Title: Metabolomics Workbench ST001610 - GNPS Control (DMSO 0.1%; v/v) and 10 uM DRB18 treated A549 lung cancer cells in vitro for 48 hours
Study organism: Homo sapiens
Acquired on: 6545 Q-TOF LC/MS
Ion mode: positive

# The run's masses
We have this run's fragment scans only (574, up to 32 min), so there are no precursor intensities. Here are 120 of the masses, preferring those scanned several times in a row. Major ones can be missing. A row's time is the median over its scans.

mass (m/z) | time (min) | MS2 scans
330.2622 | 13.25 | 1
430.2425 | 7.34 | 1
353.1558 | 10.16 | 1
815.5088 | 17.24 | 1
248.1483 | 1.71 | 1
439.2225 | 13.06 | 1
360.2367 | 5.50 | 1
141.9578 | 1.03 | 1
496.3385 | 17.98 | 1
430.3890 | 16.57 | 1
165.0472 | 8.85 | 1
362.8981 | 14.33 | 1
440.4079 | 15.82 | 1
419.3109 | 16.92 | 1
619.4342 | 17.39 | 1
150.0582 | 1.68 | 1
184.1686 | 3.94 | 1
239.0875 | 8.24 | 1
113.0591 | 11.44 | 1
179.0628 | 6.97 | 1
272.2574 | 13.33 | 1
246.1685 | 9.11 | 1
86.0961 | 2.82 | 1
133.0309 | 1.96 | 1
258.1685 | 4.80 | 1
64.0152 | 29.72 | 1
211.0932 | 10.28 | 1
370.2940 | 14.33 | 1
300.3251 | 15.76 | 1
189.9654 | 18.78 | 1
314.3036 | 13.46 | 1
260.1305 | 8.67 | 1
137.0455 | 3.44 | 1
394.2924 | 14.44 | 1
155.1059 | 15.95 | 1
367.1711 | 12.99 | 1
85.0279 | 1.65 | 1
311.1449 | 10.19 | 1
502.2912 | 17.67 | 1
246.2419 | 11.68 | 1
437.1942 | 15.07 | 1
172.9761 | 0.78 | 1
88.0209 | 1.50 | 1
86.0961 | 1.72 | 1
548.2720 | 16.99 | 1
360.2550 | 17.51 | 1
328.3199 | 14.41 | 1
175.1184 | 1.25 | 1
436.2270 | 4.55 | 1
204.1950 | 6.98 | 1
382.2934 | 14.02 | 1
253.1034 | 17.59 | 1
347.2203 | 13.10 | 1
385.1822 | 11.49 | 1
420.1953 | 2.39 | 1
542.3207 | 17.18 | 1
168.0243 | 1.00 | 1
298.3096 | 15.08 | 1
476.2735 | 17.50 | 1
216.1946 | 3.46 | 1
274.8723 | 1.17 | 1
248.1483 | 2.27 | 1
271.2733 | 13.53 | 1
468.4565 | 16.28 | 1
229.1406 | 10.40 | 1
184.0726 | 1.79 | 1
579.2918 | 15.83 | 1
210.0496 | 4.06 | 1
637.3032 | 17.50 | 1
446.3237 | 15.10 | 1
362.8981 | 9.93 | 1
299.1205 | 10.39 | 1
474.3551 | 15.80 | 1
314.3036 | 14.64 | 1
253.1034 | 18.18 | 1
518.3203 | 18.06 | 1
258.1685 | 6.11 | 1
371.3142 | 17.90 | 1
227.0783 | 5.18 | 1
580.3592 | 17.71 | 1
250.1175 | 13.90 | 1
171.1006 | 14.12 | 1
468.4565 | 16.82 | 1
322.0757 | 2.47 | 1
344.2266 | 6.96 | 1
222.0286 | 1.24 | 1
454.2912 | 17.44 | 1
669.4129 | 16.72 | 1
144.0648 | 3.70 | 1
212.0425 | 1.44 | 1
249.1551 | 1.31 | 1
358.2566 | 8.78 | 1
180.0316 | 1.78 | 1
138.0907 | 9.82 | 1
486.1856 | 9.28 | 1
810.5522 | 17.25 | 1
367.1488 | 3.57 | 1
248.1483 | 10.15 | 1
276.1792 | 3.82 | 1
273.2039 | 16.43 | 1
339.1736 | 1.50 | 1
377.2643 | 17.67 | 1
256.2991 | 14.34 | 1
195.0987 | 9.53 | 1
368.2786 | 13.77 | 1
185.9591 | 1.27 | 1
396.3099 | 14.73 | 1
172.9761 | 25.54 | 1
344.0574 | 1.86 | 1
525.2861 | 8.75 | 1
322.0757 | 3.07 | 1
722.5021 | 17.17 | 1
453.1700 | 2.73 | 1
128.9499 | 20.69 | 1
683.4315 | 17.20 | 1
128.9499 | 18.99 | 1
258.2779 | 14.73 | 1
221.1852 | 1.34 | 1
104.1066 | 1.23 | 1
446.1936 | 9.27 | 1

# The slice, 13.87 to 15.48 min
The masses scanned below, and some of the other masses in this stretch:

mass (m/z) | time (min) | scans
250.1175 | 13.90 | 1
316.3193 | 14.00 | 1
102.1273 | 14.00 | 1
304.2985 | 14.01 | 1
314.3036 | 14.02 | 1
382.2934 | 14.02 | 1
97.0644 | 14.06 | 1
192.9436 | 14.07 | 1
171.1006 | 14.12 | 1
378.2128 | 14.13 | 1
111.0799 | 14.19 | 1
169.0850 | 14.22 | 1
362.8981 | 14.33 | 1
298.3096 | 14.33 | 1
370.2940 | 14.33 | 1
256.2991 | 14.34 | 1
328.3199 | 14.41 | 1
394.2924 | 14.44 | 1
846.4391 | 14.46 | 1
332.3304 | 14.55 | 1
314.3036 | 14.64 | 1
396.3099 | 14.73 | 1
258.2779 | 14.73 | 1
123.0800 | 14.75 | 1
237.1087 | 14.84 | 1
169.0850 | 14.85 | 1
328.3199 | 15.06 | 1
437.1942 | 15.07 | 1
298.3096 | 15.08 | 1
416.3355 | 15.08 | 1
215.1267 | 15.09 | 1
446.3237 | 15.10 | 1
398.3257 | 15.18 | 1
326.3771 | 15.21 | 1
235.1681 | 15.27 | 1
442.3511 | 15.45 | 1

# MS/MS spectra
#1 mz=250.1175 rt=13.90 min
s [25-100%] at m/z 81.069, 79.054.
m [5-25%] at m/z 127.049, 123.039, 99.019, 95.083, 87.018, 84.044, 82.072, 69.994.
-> Ion formula probably C12H16N3O3+. Confidence 0.69.
Peak assignments:
- 127.049: C5H7N2O2+
- 99.019: C3H3N2O2+
- 87.018: C2H3N2O2+
- 84.044: C4H6NO+
- 81.069: C6H9+
- 79.054: C6H7+

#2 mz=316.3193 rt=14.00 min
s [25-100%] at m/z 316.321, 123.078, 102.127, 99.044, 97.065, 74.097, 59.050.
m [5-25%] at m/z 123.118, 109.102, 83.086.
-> Candidate ion formulas, none certain: C19H42NO2+, score 0.56. Assuming C19H42NO2+: fragment formulas: 123.118 C9H15+, 109.102 C8H13+, 102.127 C6H16N+, 97.065 C6H9O+, 83.086 C6H11+, 74.097 C4H12N+, 59.050 C3H7O+. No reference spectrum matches.

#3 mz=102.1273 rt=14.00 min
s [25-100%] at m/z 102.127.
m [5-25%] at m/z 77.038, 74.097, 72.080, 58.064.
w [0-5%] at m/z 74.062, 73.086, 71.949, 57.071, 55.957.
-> Likely formula C6H15N ([M+H]+, ion C6H16N+). Confidence 0.87.
Structure candidates for C6H15N [M+H]+, most likely first:
- Triethylamine, CCN(CC)CC: 11%
- hexylamine, CCCCCCN: 11%
- 1,3-Dimethylbutylamine, CC(C)CC(C)N: 5%
- butan-2-yl-methanidyl-methylazanium, [CH2-][NH+](C)C(C)CC: 4%
- other: 69%
Peak assignments:
- 102.127: C6H16N+ (precursor)
- 74.097: C4H12N+
- 72.080: C4H10N+
- 58.064: C3H8N+
- 57.071: C4H9+

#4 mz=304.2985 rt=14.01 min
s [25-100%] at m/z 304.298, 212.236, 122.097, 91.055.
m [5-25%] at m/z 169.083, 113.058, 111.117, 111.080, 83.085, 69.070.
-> Ion formula probably C21H38N+.

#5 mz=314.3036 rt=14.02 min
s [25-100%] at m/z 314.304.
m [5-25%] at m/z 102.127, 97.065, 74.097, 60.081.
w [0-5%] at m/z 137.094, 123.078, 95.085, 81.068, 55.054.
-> Ion formula probably C19H40NO2+.

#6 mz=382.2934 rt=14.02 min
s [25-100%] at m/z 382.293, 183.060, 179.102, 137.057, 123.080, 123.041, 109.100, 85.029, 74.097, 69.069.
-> Ion formula probably C22H40NO4+. Some main peaks are unassigned, so the spectrum may be mixed.

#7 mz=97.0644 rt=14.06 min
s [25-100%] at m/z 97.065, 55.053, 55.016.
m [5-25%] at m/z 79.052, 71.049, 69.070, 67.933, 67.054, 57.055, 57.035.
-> Ion formula probably C6H9O+. The call may need more than this one scan.

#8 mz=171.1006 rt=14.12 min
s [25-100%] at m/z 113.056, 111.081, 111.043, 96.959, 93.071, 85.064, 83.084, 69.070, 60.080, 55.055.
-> Losses from the precursor: C2H4O2 to 111.081. By mass alone: 93.071 C7H9+, 83.084 C6H11+, 69.070 C5H9+, 60.080 C3H10N+, 55.055 C4H7+. No formula scored well. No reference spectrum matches.

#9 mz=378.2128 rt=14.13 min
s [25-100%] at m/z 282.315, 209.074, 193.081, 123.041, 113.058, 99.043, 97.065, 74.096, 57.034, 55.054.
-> By mass alone: 74.096 C4H12N+, 57.034 C3H5O+, 55.054 C4H7+. No formula scored well. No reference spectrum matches.

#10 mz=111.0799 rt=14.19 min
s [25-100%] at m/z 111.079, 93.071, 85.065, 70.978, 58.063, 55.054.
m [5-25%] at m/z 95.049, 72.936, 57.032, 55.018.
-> Losses from the precursor: H2O to 93.071, C4H8 to 55.018. By mass alone: 93.071 C7H9+, 55.054 C4H7+, 55.018 C3H3O+. No formula scored well. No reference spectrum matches.

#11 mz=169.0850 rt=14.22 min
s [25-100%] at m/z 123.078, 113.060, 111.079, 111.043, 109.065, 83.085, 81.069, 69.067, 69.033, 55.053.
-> Likely formula C9H12O3 ([M+H]+, ion C9H13O3+). Confidence 0.77.
Peak assignments:
- 113.060: C6H9O2+
- 111.043: C6H7O2+
- 109.065: C7H9O+
- 83.085: C6H11+
- 81.069: C6H9+
- 69.033: C4H5O+

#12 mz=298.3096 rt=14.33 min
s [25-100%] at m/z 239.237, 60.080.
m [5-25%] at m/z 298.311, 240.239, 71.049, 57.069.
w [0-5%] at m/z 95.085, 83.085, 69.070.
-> Likely formula C19H40NO ([M]+, ion C19H40NO+). Confidence 0.74.
Structure candidates for C19H40NO [M]+, most likely first:
- CCCCCCCCCCCCC(=O)CCC[N+](C)(C)C (in silico): 15%
- trimethyl(5-oxohexadecyl)azanium, CCCCCCCCCCCC(=O)CCCC[N+](C)(C)C: 5%
- other: 80%
Peak assignments:
- 298.311: C19H40NO+ (precursor)
- 239.237: C16H31O+
- 95.085: C7H11+
- 83.085: C6H11+
- 71.049: C4H7O+
- 69.070: C5H9+
- 60.080: C3H10N+
- 57.069: C4H9+

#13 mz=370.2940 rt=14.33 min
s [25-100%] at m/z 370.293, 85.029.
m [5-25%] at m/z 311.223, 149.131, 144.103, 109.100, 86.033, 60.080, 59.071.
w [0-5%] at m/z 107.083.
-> Lipid: CAR 14:1 (C21H39NO4, [M+H]+).
Peak assignments:
- 370.293: C21H40NO4+ (precursor)
- 311.223: C18H31O4+
- 149.131: C11H17+
- 85.029: C4H5O2+
- 60.080: C3H10N+

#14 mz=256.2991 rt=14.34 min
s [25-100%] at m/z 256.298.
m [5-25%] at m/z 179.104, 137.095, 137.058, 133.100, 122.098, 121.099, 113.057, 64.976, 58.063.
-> Ion formula probably C17H38N+.

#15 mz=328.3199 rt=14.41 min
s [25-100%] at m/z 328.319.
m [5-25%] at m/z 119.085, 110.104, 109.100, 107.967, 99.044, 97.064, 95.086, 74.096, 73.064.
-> Ion formula probably C20H42NO2+. Confidence 0.78.
Peak assignments:
- 328.319: C20H42NO2+ (precursor)
- 119.085: C9H11+
- 109.100: C8H13+
- 99.044: C5H7O2+
- 97.064: C6H9O+
- 95.086: C7H11+
- 74.096: C4H12N+
- 73.064: C4H9O+

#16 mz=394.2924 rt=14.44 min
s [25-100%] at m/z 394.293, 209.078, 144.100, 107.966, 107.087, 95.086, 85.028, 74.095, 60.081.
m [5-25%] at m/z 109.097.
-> By mass alone: 95.086 C7H11+, 85.028 C4H5O2+, 74.095 C4H12N+, 60.081 C3H10N+. Commonly read as 85.028 (the acylcarnitine marker), though other structures fit. No formula scored well. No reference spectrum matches.

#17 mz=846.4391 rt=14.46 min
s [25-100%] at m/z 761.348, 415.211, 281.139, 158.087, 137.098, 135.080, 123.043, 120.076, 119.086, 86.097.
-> By mass alone: 119.086 C9H11+, 86.097 C5H12N+. Commonly read as 86.097 (leucine or isoleucine immonium), though other structures fit. No formula scored well. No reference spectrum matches.

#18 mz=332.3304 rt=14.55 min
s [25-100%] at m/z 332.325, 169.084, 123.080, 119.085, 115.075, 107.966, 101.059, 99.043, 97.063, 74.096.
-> By mass alone: 74.096 C4H12N+. No formula scored well. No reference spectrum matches.

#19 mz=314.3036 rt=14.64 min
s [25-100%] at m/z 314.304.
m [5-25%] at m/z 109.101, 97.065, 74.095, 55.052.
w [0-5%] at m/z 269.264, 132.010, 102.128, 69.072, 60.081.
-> Ion formula probably C19H40NO2+.

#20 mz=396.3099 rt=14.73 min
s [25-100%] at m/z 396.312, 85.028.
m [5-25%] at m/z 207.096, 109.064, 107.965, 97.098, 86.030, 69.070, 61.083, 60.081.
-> Ion formula C23H42NO4+; adduct and structure open. Confidence 0.99. Likely class: Fatty Acyls.
Peak assignments:
- 396.312: C23H42NO4+ (precursor)
- 109.064: C7H9O+
- 85.028: C4H5O2+
- 69.070: C5H9+
- 60.081: C3H10N+

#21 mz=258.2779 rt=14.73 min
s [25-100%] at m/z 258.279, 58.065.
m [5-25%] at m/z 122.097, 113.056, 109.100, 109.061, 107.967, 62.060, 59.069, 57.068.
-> Likely formula C16H35NO ([M+H]+, ion C16H36NO+). Confidence 0.71.
Peak assignments:
- 258.279: C16H36NO+ (precursor)
- 109.100: C8H13+
- 62.060: C2H8NO+
- 58.065: C3H8N+

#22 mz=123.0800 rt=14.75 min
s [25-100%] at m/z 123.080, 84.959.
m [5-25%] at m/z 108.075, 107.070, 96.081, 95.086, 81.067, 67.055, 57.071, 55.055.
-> Ion formula probably C8H11O+. A better scan would help confirm this.

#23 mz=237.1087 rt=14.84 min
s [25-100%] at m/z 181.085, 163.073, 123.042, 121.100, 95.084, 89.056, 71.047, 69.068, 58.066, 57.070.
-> Ion formula probably C11H18NaO4+. The call may need more than this one scan. Confidence 0.54.
Peak assignments:
- 181.085: C10H13O3+
- 163.073: C8H12NaO2+
- 123.042: C5H8NaO2+
- 57.070: C4H9+

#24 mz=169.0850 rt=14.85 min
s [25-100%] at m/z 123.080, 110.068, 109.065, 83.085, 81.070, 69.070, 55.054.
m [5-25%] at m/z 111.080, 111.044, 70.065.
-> Losses from the precursor: CH2O2 to 123.080, C2H4O2 to 109.065, C3H2O3 to 83.085. By mass alone: 83.085 C6H11+, 81.070 C6H9+, 69.070 C5H9+, 55.054 C4H7+. No formula scored well. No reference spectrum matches.

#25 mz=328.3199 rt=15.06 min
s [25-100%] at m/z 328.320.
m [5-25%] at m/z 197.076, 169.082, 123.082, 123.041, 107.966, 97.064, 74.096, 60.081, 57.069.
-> Ion formula probably C20H42NO2+.

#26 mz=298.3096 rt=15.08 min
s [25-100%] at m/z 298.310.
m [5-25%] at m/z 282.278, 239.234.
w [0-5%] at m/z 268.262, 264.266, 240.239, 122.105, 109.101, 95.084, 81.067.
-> Ion formula C19H40NO+; adduct and structure open.

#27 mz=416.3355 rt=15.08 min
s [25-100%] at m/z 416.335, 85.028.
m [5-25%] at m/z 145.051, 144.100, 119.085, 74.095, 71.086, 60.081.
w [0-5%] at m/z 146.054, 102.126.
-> Level 3: CAR 16:0;O | C23H45NO5 | [M+H]+.
Peak assignments:
- 416.335: C23H46NO5+ (precursor)
- 145.051: C6H9O4+
- 119.085: C9H11+
- 85.028: C4H5O2+
- 71.086: C5H11+
- 60.081: C3H10N+

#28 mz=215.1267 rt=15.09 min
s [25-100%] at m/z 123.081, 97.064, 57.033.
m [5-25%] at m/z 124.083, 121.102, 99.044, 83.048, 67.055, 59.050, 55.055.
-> Likely formula C11H18O4 ([M+H]+, ion C11H19O4+). Confidence 0.86.
Peak assignments:
- 123.081: C8H11O+
- 121.102: C9H13+
- 99.044: C5H7O2+
- 97.064: C6H9O+
- 83.048: C5H7O+
- 67.055: C5H7+
- 59.050: C3H7O+
- 57.033: C3H5O+
- 55.055: C4H7+

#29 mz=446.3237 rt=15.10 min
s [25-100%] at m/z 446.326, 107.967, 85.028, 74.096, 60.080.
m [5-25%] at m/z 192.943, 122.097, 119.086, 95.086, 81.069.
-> Ion formula probably C27H44NO4+. Confidence 0.89.
Peak assignments:
- 446.326: C27H44NO4+ (precursor)
- 122.097: C8H12N+
- 119.086: C9H11+
- 95.086: C7H11+
- 85.028: C4H5O2+
- 81.069: C6H9+
- 74.096: C4H12N+
- 60.080: C3H10N+

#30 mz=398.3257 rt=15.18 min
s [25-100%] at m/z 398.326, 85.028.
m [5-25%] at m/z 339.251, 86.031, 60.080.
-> Fragments are those of a acylcarnitine. Mass fits CAR 16:1, C23H43NO4, as [M+H]+.
Peak assignments:
- 398.326: C23H44NO4+ (precursor)
- 339.251: C20H35O4+
- 85.028: C4H5O2+
- 60.080: C3H10N+

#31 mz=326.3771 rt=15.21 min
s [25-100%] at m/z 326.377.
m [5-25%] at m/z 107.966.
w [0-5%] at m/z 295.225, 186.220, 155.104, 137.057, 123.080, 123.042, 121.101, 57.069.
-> Ion formula probably C22H48N+.

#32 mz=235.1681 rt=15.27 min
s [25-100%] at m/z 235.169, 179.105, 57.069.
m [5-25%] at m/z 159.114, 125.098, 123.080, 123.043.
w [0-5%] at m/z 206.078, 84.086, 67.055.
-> Likely formula C15H22O2 ([M+H]+, ion C15H23O2+). Confidence 0.80.
Structure candidates for C15H22O2 [M+H]+, most likely first:
- 3,5-Di-tert-butylsalicylaldehyde, CC(C)(C)c1cc(C=O)c(O)c(C(C)(C)C)c1: 7%
- 3,5-Ditert-butyl-4-hydroxybenzaldehyde, CC(C)(C)c1cc(C=O)cc(C(C)(C)C)c1O: 4%
- other: 89%
Peak assignments:
- 235.169: C15H23O2+ (precursor)
- 123.080: C8H11O+
- 123.043: C7H7O2+
- 67.055: C5H7+
- 57.069: C4H9+

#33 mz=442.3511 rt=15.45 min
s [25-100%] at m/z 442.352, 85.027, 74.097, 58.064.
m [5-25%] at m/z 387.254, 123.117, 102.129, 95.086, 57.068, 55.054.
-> Lipid: CAR 18:1;O (C25H47NO5, [M+H]+). The places of the oxygens and of any double bond are not determined.
Peak assignments:
- 442.352: C25H48NO5+ (precursor)
- 123.117: C9H15+
- 102.129: C6H16N+
- 95.086: C7H11+
- 85.027: C4H5O2+
- 74.097: C4H12N+
- 58.064: C3H8N+
- 55.054: C4H7+

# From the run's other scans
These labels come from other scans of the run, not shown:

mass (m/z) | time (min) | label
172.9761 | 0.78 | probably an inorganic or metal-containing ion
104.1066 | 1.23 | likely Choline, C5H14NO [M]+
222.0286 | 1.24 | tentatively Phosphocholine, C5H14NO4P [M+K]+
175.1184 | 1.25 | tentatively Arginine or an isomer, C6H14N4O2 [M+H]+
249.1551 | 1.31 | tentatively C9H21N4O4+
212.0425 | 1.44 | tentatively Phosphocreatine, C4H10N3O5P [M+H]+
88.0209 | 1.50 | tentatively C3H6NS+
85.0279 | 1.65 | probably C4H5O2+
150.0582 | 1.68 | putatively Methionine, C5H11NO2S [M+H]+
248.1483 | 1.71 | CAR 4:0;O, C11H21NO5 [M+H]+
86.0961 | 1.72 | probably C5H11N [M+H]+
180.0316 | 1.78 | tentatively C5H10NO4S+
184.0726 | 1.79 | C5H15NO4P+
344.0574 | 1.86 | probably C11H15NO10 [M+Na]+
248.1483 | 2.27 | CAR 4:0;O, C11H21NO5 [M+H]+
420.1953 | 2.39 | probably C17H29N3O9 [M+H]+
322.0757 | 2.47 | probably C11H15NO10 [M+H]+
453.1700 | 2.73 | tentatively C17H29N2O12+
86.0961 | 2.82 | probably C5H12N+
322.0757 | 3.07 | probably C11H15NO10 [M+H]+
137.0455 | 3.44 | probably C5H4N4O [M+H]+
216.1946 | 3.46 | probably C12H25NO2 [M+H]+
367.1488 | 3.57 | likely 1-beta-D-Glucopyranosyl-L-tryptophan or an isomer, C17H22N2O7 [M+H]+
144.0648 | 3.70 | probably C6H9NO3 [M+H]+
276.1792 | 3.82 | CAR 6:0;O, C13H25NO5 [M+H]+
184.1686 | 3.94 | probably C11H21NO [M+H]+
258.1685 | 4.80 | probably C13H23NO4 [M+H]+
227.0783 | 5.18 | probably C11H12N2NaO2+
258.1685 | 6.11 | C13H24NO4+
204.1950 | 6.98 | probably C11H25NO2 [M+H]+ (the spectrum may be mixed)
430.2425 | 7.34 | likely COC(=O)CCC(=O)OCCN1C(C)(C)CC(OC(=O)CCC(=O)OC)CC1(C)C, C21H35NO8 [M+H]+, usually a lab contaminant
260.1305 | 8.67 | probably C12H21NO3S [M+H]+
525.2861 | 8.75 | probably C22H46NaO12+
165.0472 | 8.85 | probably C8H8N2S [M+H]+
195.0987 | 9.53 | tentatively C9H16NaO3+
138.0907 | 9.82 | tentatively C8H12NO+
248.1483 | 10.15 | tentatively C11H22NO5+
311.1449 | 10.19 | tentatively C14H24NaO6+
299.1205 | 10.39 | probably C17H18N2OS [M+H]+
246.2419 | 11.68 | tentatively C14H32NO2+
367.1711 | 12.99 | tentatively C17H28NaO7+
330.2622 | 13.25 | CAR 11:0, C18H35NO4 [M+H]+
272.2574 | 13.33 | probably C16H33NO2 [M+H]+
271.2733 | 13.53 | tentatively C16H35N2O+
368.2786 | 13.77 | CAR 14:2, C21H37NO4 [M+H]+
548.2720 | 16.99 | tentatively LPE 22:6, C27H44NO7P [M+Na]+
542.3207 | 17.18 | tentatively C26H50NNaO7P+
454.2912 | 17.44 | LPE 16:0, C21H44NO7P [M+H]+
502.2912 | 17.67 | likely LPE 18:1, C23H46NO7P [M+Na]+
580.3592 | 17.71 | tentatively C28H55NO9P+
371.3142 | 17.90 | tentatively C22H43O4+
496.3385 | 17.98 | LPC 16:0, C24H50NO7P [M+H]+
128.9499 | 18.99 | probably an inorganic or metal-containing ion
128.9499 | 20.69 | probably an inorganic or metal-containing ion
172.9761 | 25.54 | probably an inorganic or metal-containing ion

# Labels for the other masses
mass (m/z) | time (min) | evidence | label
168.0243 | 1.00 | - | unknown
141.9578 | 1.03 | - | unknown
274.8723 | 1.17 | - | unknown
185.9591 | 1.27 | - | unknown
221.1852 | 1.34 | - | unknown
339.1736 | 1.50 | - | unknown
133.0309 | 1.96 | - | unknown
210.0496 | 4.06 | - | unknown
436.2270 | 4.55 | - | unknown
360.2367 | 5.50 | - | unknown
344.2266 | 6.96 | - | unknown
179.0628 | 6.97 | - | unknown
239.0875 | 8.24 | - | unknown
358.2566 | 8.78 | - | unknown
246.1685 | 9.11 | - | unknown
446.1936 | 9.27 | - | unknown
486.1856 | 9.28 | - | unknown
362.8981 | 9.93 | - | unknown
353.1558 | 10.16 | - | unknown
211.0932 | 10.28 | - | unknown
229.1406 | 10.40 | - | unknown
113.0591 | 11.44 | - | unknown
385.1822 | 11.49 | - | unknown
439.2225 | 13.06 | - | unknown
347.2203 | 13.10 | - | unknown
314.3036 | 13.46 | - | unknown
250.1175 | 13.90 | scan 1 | tentatively C12H16N3O3+
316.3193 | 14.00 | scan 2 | unknown
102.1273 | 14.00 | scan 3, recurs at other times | probably C6H15N [M+H]+ (perhaps background, or a peak's tail)
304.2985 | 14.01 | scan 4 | tentatively C21H38N+
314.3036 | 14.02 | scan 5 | tentatively C19H40NO2+
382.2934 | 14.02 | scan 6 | tentatively C22H40NO4+ (the spectrum may be mixed)
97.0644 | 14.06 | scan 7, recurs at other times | tentatively C6H9O+ (perhaps background, or a peak's tail)
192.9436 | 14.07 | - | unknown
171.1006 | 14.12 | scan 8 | unknown
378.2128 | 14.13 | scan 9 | unknown
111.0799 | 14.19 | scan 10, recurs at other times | unknown (perhaps background, or a peak's tail)
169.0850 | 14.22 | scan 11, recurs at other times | probably C9H12O3 [M+H]+ (perhaps background, or a peak's tail)
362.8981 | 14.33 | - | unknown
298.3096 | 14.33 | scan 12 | probably C19H40NO [M]+
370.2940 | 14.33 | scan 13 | CAR 14:1, C21H39NO4 [M+H]+
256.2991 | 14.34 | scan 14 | tentatively C17H38N+
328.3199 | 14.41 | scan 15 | tentatively C20H42NO2+
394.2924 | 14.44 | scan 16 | unknown
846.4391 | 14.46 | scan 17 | unknown
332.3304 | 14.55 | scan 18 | unknown
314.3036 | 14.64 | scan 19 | tentatively C19H40NO2+
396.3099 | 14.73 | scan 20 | C23H42NO4+
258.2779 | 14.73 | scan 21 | probably C16H35NO [M+H]+
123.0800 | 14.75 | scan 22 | tentatively C8H11O+
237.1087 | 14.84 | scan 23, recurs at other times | tentatively C11H18NaO4+ (perhaps background, or a peak's tail)
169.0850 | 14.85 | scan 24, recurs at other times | unknown (perhaps background, or a peak's tail)
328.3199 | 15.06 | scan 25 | tentatively C20H42NO2+
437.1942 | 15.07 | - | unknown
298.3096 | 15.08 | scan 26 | probably C19H40NO+
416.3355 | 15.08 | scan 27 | CAR 16:0;O, C23H45NO5 [M+H]+
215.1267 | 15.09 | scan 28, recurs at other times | probably C11H18O4 [M+H]+ (perhaps background, or a peak's tail)
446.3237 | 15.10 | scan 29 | tentatively C27H44NO4+
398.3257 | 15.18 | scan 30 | CAR 16:1, C23H43NO4 [M+H]+
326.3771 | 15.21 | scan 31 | tentatively C22H48N+
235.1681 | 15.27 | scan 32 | probably C15H22O2 [M+H]+
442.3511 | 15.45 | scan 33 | CAR 18:1;O, C25H47NO5 [M+H]+
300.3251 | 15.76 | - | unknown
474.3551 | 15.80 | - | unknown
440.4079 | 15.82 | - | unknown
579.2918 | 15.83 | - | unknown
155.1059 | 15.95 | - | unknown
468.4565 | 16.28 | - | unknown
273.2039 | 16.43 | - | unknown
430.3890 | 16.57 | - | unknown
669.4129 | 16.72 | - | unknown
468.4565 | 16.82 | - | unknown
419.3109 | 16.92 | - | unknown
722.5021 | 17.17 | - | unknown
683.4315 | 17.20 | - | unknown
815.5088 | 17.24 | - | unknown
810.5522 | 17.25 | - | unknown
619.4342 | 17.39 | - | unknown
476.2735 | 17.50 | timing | probably [M+Na]+ of the molecule that gives 454.2912 (LPE 16:0)
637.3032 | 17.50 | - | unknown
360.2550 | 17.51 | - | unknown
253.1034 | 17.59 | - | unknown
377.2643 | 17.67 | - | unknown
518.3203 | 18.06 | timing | probably [M+Na]+ of the molecule that gives 496.3385 (LPC 16:0)
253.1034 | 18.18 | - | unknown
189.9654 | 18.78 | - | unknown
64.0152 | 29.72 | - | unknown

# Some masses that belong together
- At 17.44 min, 2 masses probably come from one molecule, LPE 16:0 (C21H44NO7P): 454.2912 [M+H]+ and 476.2735 [M+Na]+.
- At 17.98 min, 2 masses probably come from one molecule, LPC 16:0 (C24H50NO7P): 496.3385 [M+H]+ and 518.3203 [M+Na]+.